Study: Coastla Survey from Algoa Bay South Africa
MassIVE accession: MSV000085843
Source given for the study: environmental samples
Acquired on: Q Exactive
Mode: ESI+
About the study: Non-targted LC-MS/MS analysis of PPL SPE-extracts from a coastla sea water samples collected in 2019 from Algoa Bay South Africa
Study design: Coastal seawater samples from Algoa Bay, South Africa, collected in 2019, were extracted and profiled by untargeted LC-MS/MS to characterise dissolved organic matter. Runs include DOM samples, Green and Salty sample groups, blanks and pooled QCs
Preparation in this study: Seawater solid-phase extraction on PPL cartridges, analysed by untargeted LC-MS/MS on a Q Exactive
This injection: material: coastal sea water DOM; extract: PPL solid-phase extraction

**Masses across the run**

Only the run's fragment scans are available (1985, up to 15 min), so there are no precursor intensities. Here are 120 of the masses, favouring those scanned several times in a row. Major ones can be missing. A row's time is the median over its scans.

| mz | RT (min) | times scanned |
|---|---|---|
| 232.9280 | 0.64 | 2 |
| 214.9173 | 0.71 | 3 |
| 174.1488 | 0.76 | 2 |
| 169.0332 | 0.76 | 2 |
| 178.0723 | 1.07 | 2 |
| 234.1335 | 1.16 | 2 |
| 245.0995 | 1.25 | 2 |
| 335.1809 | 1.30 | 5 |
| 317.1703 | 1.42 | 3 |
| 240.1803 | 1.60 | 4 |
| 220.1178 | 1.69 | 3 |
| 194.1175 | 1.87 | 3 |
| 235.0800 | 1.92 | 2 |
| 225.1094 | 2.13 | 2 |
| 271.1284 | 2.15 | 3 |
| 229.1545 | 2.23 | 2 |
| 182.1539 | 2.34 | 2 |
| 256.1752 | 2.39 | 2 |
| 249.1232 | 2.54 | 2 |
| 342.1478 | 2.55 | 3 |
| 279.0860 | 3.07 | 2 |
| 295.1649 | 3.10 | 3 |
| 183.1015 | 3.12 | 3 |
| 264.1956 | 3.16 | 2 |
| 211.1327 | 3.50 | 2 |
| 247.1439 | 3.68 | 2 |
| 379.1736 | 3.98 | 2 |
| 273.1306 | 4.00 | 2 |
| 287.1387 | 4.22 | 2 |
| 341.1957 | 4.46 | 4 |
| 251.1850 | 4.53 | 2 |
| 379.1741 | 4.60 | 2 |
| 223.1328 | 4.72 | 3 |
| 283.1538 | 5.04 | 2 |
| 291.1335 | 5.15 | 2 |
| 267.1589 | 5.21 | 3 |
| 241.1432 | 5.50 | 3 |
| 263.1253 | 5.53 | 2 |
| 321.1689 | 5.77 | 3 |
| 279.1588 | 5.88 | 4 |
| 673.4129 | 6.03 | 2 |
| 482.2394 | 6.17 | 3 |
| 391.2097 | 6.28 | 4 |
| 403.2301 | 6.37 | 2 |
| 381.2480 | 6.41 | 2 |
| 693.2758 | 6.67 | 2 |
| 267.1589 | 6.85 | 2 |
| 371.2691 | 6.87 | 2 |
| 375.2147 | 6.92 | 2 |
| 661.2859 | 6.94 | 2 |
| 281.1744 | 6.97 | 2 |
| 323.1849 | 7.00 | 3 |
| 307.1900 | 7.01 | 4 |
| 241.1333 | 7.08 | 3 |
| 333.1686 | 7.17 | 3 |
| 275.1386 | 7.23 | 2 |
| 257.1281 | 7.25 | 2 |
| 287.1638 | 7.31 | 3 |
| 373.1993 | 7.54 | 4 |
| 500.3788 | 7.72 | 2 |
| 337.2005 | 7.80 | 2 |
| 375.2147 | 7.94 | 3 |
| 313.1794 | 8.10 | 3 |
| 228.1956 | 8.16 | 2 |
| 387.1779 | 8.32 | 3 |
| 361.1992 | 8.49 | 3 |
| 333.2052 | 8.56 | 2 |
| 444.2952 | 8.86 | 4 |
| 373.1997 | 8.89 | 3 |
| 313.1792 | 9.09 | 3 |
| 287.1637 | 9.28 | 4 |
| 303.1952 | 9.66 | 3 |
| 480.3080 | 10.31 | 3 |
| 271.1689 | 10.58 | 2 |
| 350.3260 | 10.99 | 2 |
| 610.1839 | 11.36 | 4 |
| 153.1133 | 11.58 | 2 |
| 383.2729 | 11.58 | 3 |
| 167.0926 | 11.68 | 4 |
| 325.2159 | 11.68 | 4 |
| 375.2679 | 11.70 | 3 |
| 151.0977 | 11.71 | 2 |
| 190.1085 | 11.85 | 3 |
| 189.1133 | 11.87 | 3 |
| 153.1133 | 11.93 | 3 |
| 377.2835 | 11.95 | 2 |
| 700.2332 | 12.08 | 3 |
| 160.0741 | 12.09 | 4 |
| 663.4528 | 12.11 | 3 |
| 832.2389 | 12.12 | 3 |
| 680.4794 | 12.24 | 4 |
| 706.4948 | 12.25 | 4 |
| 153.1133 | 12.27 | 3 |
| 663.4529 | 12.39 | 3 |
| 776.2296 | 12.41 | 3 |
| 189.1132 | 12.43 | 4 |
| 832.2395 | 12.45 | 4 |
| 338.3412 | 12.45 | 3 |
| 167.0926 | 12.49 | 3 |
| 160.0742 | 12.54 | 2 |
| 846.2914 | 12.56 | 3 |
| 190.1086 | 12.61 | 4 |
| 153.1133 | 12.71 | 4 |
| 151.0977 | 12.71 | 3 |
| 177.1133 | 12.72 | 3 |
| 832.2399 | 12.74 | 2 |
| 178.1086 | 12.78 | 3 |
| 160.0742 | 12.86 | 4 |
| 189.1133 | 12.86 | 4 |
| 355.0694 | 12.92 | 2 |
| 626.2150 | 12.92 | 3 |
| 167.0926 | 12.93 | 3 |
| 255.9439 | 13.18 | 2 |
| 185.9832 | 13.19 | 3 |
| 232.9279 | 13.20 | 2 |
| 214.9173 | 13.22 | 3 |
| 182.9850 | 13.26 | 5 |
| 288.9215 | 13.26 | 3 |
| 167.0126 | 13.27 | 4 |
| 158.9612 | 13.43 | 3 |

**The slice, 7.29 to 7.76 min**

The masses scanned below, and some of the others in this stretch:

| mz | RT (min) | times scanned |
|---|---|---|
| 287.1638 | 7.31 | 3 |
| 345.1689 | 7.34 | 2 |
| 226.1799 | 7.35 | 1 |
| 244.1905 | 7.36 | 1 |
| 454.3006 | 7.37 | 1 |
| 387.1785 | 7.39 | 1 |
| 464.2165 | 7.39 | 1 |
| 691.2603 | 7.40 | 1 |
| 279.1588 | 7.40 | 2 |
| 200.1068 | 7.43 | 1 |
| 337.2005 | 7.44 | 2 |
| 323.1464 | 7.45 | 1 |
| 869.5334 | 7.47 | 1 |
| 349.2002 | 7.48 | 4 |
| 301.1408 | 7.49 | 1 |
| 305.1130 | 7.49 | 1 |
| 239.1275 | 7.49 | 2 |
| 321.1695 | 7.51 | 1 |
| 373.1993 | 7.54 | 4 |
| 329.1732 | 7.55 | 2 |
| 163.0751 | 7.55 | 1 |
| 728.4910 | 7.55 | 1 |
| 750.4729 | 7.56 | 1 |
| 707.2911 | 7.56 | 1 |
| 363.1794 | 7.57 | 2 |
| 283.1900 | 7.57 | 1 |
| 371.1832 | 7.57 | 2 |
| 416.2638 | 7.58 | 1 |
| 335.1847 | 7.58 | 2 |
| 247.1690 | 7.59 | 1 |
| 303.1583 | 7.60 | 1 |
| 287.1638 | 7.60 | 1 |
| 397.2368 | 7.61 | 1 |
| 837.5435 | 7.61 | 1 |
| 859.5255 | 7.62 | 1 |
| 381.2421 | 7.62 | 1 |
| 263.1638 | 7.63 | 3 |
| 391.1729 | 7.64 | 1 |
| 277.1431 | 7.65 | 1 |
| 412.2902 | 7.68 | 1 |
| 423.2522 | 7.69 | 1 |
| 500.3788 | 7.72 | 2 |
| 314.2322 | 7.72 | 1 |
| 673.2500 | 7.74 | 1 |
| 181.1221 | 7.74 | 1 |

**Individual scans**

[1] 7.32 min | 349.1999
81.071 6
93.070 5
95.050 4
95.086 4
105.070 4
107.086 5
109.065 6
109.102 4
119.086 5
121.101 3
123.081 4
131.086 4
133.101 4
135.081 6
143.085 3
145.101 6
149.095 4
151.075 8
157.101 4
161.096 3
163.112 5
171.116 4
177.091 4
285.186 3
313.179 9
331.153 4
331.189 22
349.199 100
Losses from the precursor: 2 H2O to 313.179. Low-mass fragments fit 145.101 C11H13+, 143.085 C11H11+, 135.081 C9H11O+, 133.101 C10H13+, 131.086 C10H11+, 123.081 C8H11O+, 121.101 C9H13+, 119.086 C9H11+, 109.102 C8H13+, 109.065 C7H9O+, 107.086 C8H11+, 105.070 C8H9+, 95.086 C7H11+, 95.050 C6H7O+, 93.070 C7H9+, 81.071 C6H9+.

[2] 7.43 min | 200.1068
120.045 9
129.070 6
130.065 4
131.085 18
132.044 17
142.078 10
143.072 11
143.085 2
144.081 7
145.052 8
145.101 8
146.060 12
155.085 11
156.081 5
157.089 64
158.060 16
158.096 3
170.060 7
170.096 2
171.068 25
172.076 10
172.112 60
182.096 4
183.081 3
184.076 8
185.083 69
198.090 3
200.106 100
C13H14NO+; most likely C13H13NO as [M+H]+. No structure assigned. Confidence 0.79.
Assigned peaks: 200.106: C13H14NO+ (precursor) | 185.083: C12H11NO+• | 184.076: C12H10NO+ (CH4 lost) | 183.081: C13H11O+ (NH3 lost) | 182.096: C13H12N+ (H2O lost) | 172.112: C12H14N+ (CO lost) | 172.076: C11H10NO+ (C2H4 lost) | 171.068: C11H9NO+• | 170.060: C11H8NO+ (C2H6 lost) | 158.096: C11H12N+ (C2H2O lost) | 158.060: C10H8NO+ (C3H6 lost) | 157.089: C11H11N+• | 156.081: C11H10N+ (C2H4O lost) | 155.085: C12H11+ (CH3NO lost) | 146.060: C9H8NO+ (C4H6 lost) | 145.101: C11H13+ (C2HNO lost) | 145.052: C9H7NO+• | 144.081: C10H10N+ (C3H4O lost) | 143.072: C10H9N+• | 142.078: C11H10+• | 132.044: C8H6NO+ (C5H8 lost) | 131.085: C10H11+ (C3H3NO lost) | 130.065: C9H8N+ (C4H6O lost) | 129.070: C10H9+ (C3H5NO lost) | 120.045: C7H6NO+ (C6H8 lost)

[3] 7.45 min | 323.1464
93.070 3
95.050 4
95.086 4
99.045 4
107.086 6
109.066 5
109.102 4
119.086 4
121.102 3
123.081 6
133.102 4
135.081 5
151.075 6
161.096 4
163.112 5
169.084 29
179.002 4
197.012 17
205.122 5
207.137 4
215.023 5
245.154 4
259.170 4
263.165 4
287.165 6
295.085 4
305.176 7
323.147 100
Composition C15H24NaO6+; not identified further. Confidence 0.91.
Assigned peaks: 323.147: C15H24NaO6+ (precursor) | 205.122: C13H17O2+ | 169.084: C7H14NaO3+ (C8H10O3 lost) | 163.112: C11H15O+ (C4H9NaO5 lost) | 161.096: C11H13O+ | 151.075: C9H11O2+ (C6H13NaO4 lost) | 135.081: C9H11O+ (C6H13NaO5 lost) | 133.102: C10H13+ (C5H11NaO6 lost) | 123.081: C8H11O+ | 121.102: C9H13+ | 119.086: C9H11+ | 109.102: C8H13+ | 109.066: C7H9O+ | 107.086: C8H11+ | 99.045: C5H7O2+ | 95.086: C7H11+ | 95.050: C6H7O+ | 93.070: C7H9+

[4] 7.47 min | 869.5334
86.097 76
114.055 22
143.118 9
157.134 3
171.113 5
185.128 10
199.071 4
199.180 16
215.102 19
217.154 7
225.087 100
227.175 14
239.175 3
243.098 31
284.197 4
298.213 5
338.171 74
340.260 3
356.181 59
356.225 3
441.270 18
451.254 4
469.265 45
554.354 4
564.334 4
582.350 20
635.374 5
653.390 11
Low-mass fragments fit 171.113 C8H15N2O2+, 143.118 C7H15N2O+, 114.055 C5H8NO2+, 86.097 C5H12N+. Often a marker: 86.097 (leucine or isoleucine immonium); isomers are possible.

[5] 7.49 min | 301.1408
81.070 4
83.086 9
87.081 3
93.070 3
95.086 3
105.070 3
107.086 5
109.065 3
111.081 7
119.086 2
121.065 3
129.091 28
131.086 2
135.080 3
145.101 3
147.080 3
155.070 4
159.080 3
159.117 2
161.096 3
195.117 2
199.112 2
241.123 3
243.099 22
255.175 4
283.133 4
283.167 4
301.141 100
Best ion formula, uncertain: C16H22NaO4+. Confidence 0.84.
Assigned peaks: 301.141: C16H22NaO4+ (precursor) | 243.099: C13H16NaO3+ (C3H6O lost) | 241.123: C16H17O2+ | 199.112: C14H15O+ | 195.117: C15H15+ | 161.096: C11H13O+ (C5H9NaO3 lost) | 159.117: C12H15+ (C4H7NaO4 lost) | 159.080: C11H11O+ (C5H11NaO3 lost) | 155.070: C8H11O3+ (C8H11NaO lost) | 147.080: C10H11O+ (C6H11NaO3 lost) | 145.101: C11H13+ (C5H9NaO4 lost) | 135.080: C9H11O+ (C7H11NaO3 lost) | 131.086: C10H11+ (C6H11NaO4 lost) | 129.091: C7H13O2+ (C9H9NaO2 lost) | 121.065: C8H9O+ (C8H13NaO3 lost) | 119.086: C9H11+ (C7H11NaO4 lost) | 111.081: C7H11O+ (C9H11NaO3 lost) | 109.065: C7H9O+ (C9H13NaO3 lost) | 107.086: C8H11+ (C8H11NaO4 lost) | 105.070: C8H9+ (C8H13NaO4 lost) | 95.086: C7H11+ | 93.070: C7H9+ | 87.081: C5H11O+ | 83.086: C6H11+ | 81.070: C6H9+

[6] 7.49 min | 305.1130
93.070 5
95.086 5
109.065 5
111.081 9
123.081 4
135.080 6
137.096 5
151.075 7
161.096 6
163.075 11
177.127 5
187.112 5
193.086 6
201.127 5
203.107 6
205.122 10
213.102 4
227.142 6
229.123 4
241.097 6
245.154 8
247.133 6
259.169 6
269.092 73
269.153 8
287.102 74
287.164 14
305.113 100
Best ion formula, uncertain: C15H17N2O5+. Confidence 0.61.
Assigned peaks: 305.113: C15H17N2O5+ (precursor) | 287.102: C15H15N2O4+ (H2O lost) | 269.092: C15H13N2O3+ (2 H2O lost) | 241.097: C14H13N2O2+ (CH2O2 + H2O lost) | 213.102: C13H13N2O+ (C2H4O4 lost) | 205.122: C13H17O2+ (C2N2O3 lost) | 203.107: C13H15O2+ (C2H2N2O3 lost) | 201.127: C14H17O+ (CN2O4 lost) | 193.086: C11H13O3+ (C4H4N2O2 lost) | 187.112: C13H15O+ (C2H2N2O4 lost) | 177.127: C12H17O+ (C3N2O4 lost) | 163.075: C10H11O2+ (C5H6N2O3 lost) | 161.096: C11H13O+ (C4H4N2O4 lost) | 151.075: C9H11O2+ (C6H6N2O3 lost) | 137.096: C9H13O+ (C6H4N2O4 lost) | 135.080: C9H11O+ (C6H6N2O4 lost) | 123.081: C8H11O+ (C7H6N2O4 lost) | 111.081: C7H11O+ (C8H6N2O4 lost) | 109.065: C7H9O+ (C8H8N2O4 lost) | 95.086: C7H11+ | 93.070: C7H9+

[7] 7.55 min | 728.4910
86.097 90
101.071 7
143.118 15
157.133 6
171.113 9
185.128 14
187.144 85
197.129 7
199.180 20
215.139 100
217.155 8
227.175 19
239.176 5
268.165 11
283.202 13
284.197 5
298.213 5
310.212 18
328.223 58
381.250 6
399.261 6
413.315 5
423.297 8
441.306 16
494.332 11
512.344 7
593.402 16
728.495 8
C35H66N7O9+; most likely C35H65N7O9 as [M+H]+. No structure assigned. Confidence 0.99. Likely class: Carboxylic acids and derivatives.
Assigned peaks: 728.495: C35H66N7O9+ (precursor) | 593.402: C30H53N6O6+ (C5H13NO3 lost) | 512.344: C25H46N5O6+ | 328.223: C16H30N3O4+ | 310.212: C16H28N3O3+ | 298.213: C15H28N3O3+ | 284.197: C14H26N3O3+ | 283.202: C15H27N2O3+ | 239.176: C13H23N2O2+ | 227.175: C12H23N2O2+ | 217.155: C10H21N2O3+ | 215.139: C10H19N2O3+ | 199.180: C11H23N2O+ | 197.129: C10H17N2O2+ | 187.144: C9H19N2O2+ | 185.128: C9H17N2O2+ | 171.113: C8H15N2O2+ | 157.133: C8H17N2O+ | 143.118: C7H15N2O+ | 101.071: C4H9N2O+ | 86.097: C5H12N+

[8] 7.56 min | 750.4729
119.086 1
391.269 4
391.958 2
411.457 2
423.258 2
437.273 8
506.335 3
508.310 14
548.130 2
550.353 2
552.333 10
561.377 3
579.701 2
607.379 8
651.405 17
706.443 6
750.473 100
Appears at about the same time as scan 7, and the two masses fit one molecule, C35H65N7O9, as [M+H]+ there and [M+Na]+ here. That would make the ion C35H65N7NaO9+.
Assigned peaks: 750.473: C35H65N7NaO9+ (precursor) | 651.405: C30H56N6NaO8+ (C5H9NO lost) | 607.379: C28H52N6NaO7+ (C7H13NO2 lost) | 411.457: C28H59O+ | 119.086: C9H11+

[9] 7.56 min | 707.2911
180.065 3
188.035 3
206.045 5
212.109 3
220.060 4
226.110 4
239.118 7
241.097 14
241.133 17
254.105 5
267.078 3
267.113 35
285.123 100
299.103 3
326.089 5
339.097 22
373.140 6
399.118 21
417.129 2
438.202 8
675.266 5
Best ion formula, uncertain: C36H43N4O11+. Confidence 0.61.
Assigned peaks: 675.266: C35H39N4O10+ (CH4O lost) | 438.202: C24H28N3O5+ | 399.118: C20H19N2O7+ | 373.140: C19H21N2O6+ | 339.097: C18H15N2O5+ | 285.123: C16H17N2O3+ | 267.113: C16H15N2O2+ | 241.133: C15H17N2O+ | 241.097: C14H13N2O2+ | 239.118: C15H15N2O+ | 206.045: C10H8NO4+

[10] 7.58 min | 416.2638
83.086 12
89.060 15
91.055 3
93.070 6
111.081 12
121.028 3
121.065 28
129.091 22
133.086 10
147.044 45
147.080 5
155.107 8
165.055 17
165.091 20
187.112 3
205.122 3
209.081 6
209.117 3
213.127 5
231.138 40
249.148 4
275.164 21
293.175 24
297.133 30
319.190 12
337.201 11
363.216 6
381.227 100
C21H38NO7+; most likely C21H34O7 as [M+NH4]+. No structure assigned. Confidence 0.97. Likely class: Organooxygen compounds.
Assigned peaks: 381.227: C21H33O6+ (H2O + NH3 lost) | 363.216: C21H31O5+ (2 H2O + NH3 lost) | 337.201: C19H29O5+ | 319.190: C19H27O4+ | 213.127: C15H17O+ | 209.081: C11H13O4+ | 165.091: C10H13O2+ | 165.055: C9H9O3+ | 155.107: C9H15O2+ | 147.080: C10H11O+ | 147.044: C9H7O2+ | 133.086: C6H13O3+ | 129.091: C7H13O2+ | 121.065: C8H9O+ | 111.081: C7H11O+ | 93.070: C7H9+ | 89.060: C4H9O2+ | 83.086: C6H11+

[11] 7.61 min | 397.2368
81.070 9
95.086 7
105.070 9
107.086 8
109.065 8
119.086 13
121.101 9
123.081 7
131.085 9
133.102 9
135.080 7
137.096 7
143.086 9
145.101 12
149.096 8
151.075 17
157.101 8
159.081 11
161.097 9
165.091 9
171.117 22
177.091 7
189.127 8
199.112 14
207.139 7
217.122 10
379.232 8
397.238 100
Composition C25H33O4+; not identified further. Confidence 1.00.
Assigned peaks: 397.238: C25H33O4+ (precursor) | 217.122: C14H17O2+ (C11H16O2 lost) | 207.139: C13H19O2+ (C12H14O2 lost) | 199.112: C14H15O+ (C11H18O3 lost) | 189.127: C13H17O+ | 177.091: C11H13O2+ | 171.117: C13H15+ | 165.091: C10H13O2+ | 161.097: C11H13O+ | 159.081: C11H11O+ | 157.101: C12H13+ | 151.075: C9H11O2+ | 149.096: C10H13O+ | 145.101: C11H13+ | 143.086: C11H11+ | 137.096: C9H13O+ | 135.080: C9H11O+ | 133.102: C10H13+ | 131.085: C10H11+ | 123.081: C8H11O+ | 121.101: C9H13+ | 119.086: C9H11+ | 109.065: C7H9O+ | 107.086: C8H11+ | 105.070: C8H9+ | 95.086: C7H11+ | 81.070: C6H9+

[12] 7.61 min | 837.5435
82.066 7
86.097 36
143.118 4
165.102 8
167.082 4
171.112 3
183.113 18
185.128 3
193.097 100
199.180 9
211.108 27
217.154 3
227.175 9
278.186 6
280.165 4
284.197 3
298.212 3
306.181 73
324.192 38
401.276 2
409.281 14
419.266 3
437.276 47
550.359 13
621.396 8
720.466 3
Low-mass fragments fit 165.102 C9H13N2O+, 86.097 C5H12N+, 82.066 C5H8N+. Often a marker: 86.097 (leucine or isoleucine immonium); isomers are possible.

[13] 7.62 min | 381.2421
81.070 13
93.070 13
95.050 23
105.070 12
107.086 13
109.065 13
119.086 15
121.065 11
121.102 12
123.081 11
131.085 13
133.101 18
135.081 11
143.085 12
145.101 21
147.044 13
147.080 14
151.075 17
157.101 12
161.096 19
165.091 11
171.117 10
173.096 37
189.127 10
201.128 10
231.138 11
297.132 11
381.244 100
Composition C25H33O3+; not identified further. Confidence 0.96.
Assigned peaks: 381.244: C25H33O3+ (precursor) | 231.138: C15H19O2+ (C10H14O lost) | 201.128: C14H17O+ (C11H16O2 lost) | 189.127: C13H17O+ (C12H16O2 lost) | 173.096: C12H13O+ | 171.117: C13H15+ | 165.091: C10H13O2+ | 161.096: C11H13O+ | 157.101: C12H13+ | 151.075: C9H11O2+ | 147.080: C10H11O+ | 147.044: C9H7O2+ | 145.101: C11H13+ | 143.085: C11H11+ | 135.081: C9H11O+ | 133.101: C10H13+ | 131.085: C10H11+ | 123.081: C8H11O+ | 121.102: C9H13+ | 121.065: C8H9O+ | 119.086: C9H11+ | 109.065: C7H9O+ | 107.086: C8H11+ | 105.070: C8H9+ | 95.050: C6H7O+ | 93.070: C7H9+ | 81.070: C6H9+

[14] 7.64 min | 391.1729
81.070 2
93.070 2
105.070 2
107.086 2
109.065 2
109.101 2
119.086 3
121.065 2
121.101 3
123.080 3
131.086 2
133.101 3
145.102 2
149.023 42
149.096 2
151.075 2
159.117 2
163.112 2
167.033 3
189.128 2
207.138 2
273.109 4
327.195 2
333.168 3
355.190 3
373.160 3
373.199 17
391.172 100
Low-mass fragments fit 149.096 C10H13O+, 145.102 C11H13+, 133.101 C10H13+, 123.080 C8H11O+, 121.101 C9H13+, 119.086 C9H11+, 109.065 C7H9O+, 107.086 C8H11+.

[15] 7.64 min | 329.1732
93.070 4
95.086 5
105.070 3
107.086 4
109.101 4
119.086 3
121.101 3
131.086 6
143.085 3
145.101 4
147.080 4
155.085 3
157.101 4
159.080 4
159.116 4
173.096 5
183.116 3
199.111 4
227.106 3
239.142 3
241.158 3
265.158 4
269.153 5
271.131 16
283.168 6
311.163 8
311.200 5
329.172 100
Losses from the precursor: H2O to 311.163, CH2O2 to 283.168, C2H4O2 to 269.153, CH2O2 + H2O to 265.158. Low-mass fragments fit 157.101 C12H13+, 155.085 C12H11+, 145.101 C11H13+, 131.086 C10H11+, 121.101 C9H13+, 119.086 C9H11+, 109.101 C8H13+, 107.086 C8H11+, 105.070 C8H9+, 95.086 C7H11+, 93.070 C7H9+.

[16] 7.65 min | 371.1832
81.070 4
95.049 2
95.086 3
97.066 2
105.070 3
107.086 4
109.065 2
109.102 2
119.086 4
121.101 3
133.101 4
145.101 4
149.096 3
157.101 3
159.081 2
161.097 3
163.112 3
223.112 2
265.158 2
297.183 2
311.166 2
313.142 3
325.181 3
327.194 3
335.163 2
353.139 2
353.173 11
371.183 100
Best ion formula, uncertain: C20H28NaO5+. Confidence 0.84.
Assigned peaks: 371.183: C20H28NaO5+ (precursor) | 353.173: C20H26NaO4+ (H2O lost) | 327.194: C19H28NaO3+ (CO2 lost) | 313.142: C17H22NaO4+ (C3H6O lost) | 297.183: C18H26NaO2+ (C2H2O3 lost) | 265.158: C19H21O+ | 163.112: C11H15O+ | 161.097: C11H13O+ | 159.081: C11H11O+ | 157.101: C12H13+ | 149.096: C10H13O+ | 145.101: C11H13+ | 133.101: C10H13+ | 121.101: C9H13+ | 119.086: C9H11+ | 109.102: C8H13+ | 109.065: C7H9O+ | 107.086: C8H11+ | 105.070: C8H9+ | 97.066: C6H9O+ | 95.086: C7H11+ | 95.049: C6H7O+ | 81.070: C6H9+

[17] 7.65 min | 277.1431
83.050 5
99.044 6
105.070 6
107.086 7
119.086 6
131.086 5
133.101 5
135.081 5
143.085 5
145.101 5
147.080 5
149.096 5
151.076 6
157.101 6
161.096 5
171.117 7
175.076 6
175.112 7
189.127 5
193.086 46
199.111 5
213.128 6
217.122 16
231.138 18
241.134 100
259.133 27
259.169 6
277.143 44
Composition C16H21O4+; not identified further. Confidence 0.99.
Assigned peaks: 277.143: C16H21O4+ (precursor) | 259.133: C16H19O3+ (H2O lost) | 231.138: C15H19O2+ (CH2O2 lost) | 217.122: C14H17O2+ (C2H4O2 lost) | 213.128: C15H17O+ (CH2O2 + H2O lost) | 199.111: C14H15O+ (C2H6O3 lost) | 193.086: C11H13O3+ (C5H8O lost) | 189.127: C13H17O+ (C3H4O3 lost) | 175.112: C12H15O+ (C4H6O3 lost) | 175.076: C11H11O2+ (C5H10O2 lost) | 171.117: C13H15+ (C3H6O4 lost) | 161.096: C11H13O+ (C5H8O3 lost) | 157.101: C12H13+ (C4H8O4 lost) | 151.076: C9H11O2+ (C7H10O2 lost) | 149.096: C10H13O+ (C6H8O3 lost) | 147.080: C10H11O+ (C6H10O3 lost) | 145.101: C11H13+ (C5H8O4 lost) | 143.085: C11H11+ (C5H10O4 lost) | 135.081: C9H11O+ (C7H10O3 lost) | 133.101: C10H13+ (C6H8O4 lost) | 131.086: C10H11+ (C6H10O4 lost) | 119.086: C9H11+ (C7H10O4 lost) | 107.086: C8H11+ (C8H10O4 lost) | 105.070: C8H9+ (C8H12O4 lost) | 99.044: C5H7O2+ (C11H14O2 lost) | 83.050: C5H7O+ (C11H14O3 lost)

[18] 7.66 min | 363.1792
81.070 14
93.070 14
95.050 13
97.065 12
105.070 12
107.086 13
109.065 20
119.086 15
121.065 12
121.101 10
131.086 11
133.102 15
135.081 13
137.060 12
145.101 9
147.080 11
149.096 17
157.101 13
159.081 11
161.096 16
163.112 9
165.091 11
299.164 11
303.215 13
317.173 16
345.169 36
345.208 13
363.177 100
Losses from the precursor: H2O to 345.169, CH2O2 + H2O to 299.164. Low-mass fragments fit 163.112 C11H15O+, 157.101 C12H13+, 149.096 C10H13O+, 145.101 C11H13+, 137.060 C8H9O2+, 135.081 C9H11O+, 133.102 C10H13+, 131.086 C10H11+, 121.101 C9H13+, 121.065 C8H9O+, 119.086 C9H11+, 109.065 C7H9O+, 107.086 C8H11+, 105.070 C8H9+, 97.065 C6H9O+, 95.050 C6H7O+, 93.070 C7H9+, 81.070 C6H9+.

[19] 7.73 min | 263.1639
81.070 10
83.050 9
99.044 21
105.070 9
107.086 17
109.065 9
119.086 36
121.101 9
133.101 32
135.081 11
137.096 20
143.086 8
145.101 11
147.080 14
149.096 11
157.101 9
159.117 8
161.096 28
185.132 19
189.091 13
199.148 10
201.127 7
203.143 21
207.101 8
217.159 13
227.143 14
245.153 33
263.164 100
Level 3: related to the [M+H-H2O]+ ion of Walleminone, C=C1CC(O)C(O)C(C)C(=O)CC2C1CC2(C)C, with +CO (+27.9949 Da). Ion formula C16H23O3+. The link is tentative.
Assigned peaks: 263.164: C16H23O3+ (precursor) | 245.153: C16H21O2+ (H2O lost) | 227.143: C16H19O+ (2 H2O lost) | 217.159: C15H21O+ (CH2O2 lost) | 207.101: C12H15O3+ (C4H8 lost) | 203.143: C14H19O+ (C2H4O2 lost) | 201.127: C14H17O+ (C2H6O2 lost) | 199.148: C15H19+ (CH2O2 + H2O lost) | 189.091: C12H13O2+ (C4H10O lost) | 161.096: C11H13O+ (C5H10O2 lost) | 159.117: C12H15+ (C4H8O3 lost) | 157.101: C12H13+ (C4H10O3 lost) | 149.096: C10H13O+ (C6H10O2 lost) | 147.080: C10H11O+ (C6H12O2 lost) | 145.101: C11H13+ (C5H10O3 lost) | 143.086: C11H11+ (C5H12O3 lost) | 137.096: C9H13O+ (C7H10O2 lost) | 135.081: C9H11O+ (C7H12O2 lost) | 133.101: C10H13+ (C6H10O3 lost) | 121.101: C9H13+ (C7H10O3 lost) | 119.086: C9H11+ (C7H12O3 lost) | 109.065: C7H9O+ (C9H14O2 lost) | 107.086: C8H11+ (C8H12O3 lost) | 105.070: C8H9+ (C8H14O3 lost) | 83.050: C5H7O+ (C11H16O2 lost) | 81.070: C6H9+ (C10H14O3 lost)

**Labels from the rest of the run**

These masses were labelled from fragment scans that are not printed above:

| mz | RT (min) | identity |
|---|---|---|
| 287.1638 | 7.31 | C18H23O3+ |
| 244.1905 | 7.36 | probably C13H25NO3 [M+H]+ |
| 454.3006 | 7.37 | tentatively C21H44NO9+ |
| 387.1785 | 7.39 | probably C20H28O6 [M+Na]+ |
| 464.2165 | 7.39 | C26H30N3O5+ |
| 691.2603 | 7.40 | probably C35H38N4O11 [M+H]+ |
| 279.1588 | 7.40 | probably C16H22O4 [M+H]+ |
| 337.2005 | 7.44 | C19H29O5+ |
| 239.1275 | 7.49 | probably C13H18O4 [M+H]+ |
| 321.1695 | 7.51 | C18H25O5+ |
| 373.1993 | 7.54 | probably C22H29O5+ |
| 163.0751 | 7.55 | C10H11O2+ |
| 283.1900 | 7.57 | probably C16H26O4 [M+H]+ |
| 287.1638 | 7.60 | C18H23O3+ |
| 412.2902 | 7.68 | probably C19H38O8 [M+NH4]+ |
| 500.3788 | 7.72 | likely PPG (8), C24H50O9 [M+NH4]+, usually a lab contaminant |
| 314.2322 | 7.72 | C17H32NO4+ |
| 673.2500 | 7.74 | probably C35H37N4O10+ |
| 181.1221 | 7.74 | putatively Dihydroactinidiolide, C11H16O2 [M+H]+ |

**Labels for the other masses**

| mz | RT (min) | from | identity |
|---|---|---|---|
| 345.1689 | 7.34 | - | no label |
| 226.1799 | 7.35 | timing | probably [M+H-H2O]+ of the molecule that gives 244.1905 (C13H25NO3) |
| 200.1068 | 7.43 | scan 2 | probably C13H13NO [M+H]+ |
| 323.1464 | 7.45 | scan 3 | C15H24NaO6+ |
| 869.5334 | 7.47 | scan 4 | no label |
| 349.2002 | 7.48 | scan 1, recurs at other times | no label (perhaps background, or a peak's tail) |
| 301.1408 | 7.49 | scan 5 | tentatively C16H22NaO4+ |
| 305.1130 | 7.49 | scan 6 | tentatively C15H17N2O5+ |
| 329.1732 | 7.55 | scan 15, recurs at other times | no label (perhaps background, or a peak's tail) |
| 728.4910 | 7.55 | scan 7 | probably C35H65N7O9 [M+H]+ |
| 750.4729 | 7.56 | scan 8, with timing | probably [M+Na]+ of the molecule that gives 728.4910 (C35H65N7O9) |
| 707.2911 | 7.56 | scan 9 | tentatively C36H43N4O11+ |
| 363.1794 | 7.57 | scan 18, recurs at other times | no label (perhaps background, or a peak's tail) |
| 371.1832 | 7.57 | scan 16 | tentatively C20H28NaO5+ |
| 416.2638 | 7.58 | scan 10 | probably C21H34O7 [M+NH4]+ |
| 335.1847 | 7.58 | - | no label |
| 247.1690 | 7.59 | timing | probably [M+H-2H2O]+ of the molecule that gives 283.1900 (C16H26O4) |
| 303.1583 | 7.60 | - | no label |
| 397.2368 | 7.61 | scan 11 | C25H33O4+ |
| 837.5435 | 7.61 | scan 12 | no label |
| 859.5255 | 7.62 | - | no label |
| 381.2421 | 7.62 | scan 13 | C25H33O3+ |
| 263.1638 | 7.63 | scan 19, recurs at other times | C16H23O3+ (perhaps background, or a peak's tail) |
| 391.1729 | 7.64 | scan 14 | no label |
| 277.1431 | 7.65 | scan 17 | C16H21O4+ |
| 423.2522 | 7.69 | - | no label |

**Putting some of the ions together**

- At 7.36 min, 2 masses probably come from one molecule, C13H25NO3: 244.1905 [M+H]+ and 226.1799 [M+H-H2O]+.
- At 7.55 min, 2 masses probably come from one molecule, C35H65N7O9: 728.4910 [M+H]+ and 750.4729 [M+Na]+.
- At 7.57 min, 2 masses probably come from one molecule, C16H26O4: 283.1900 [M+H]+ and 247.1690 [M+H-2H2O]+.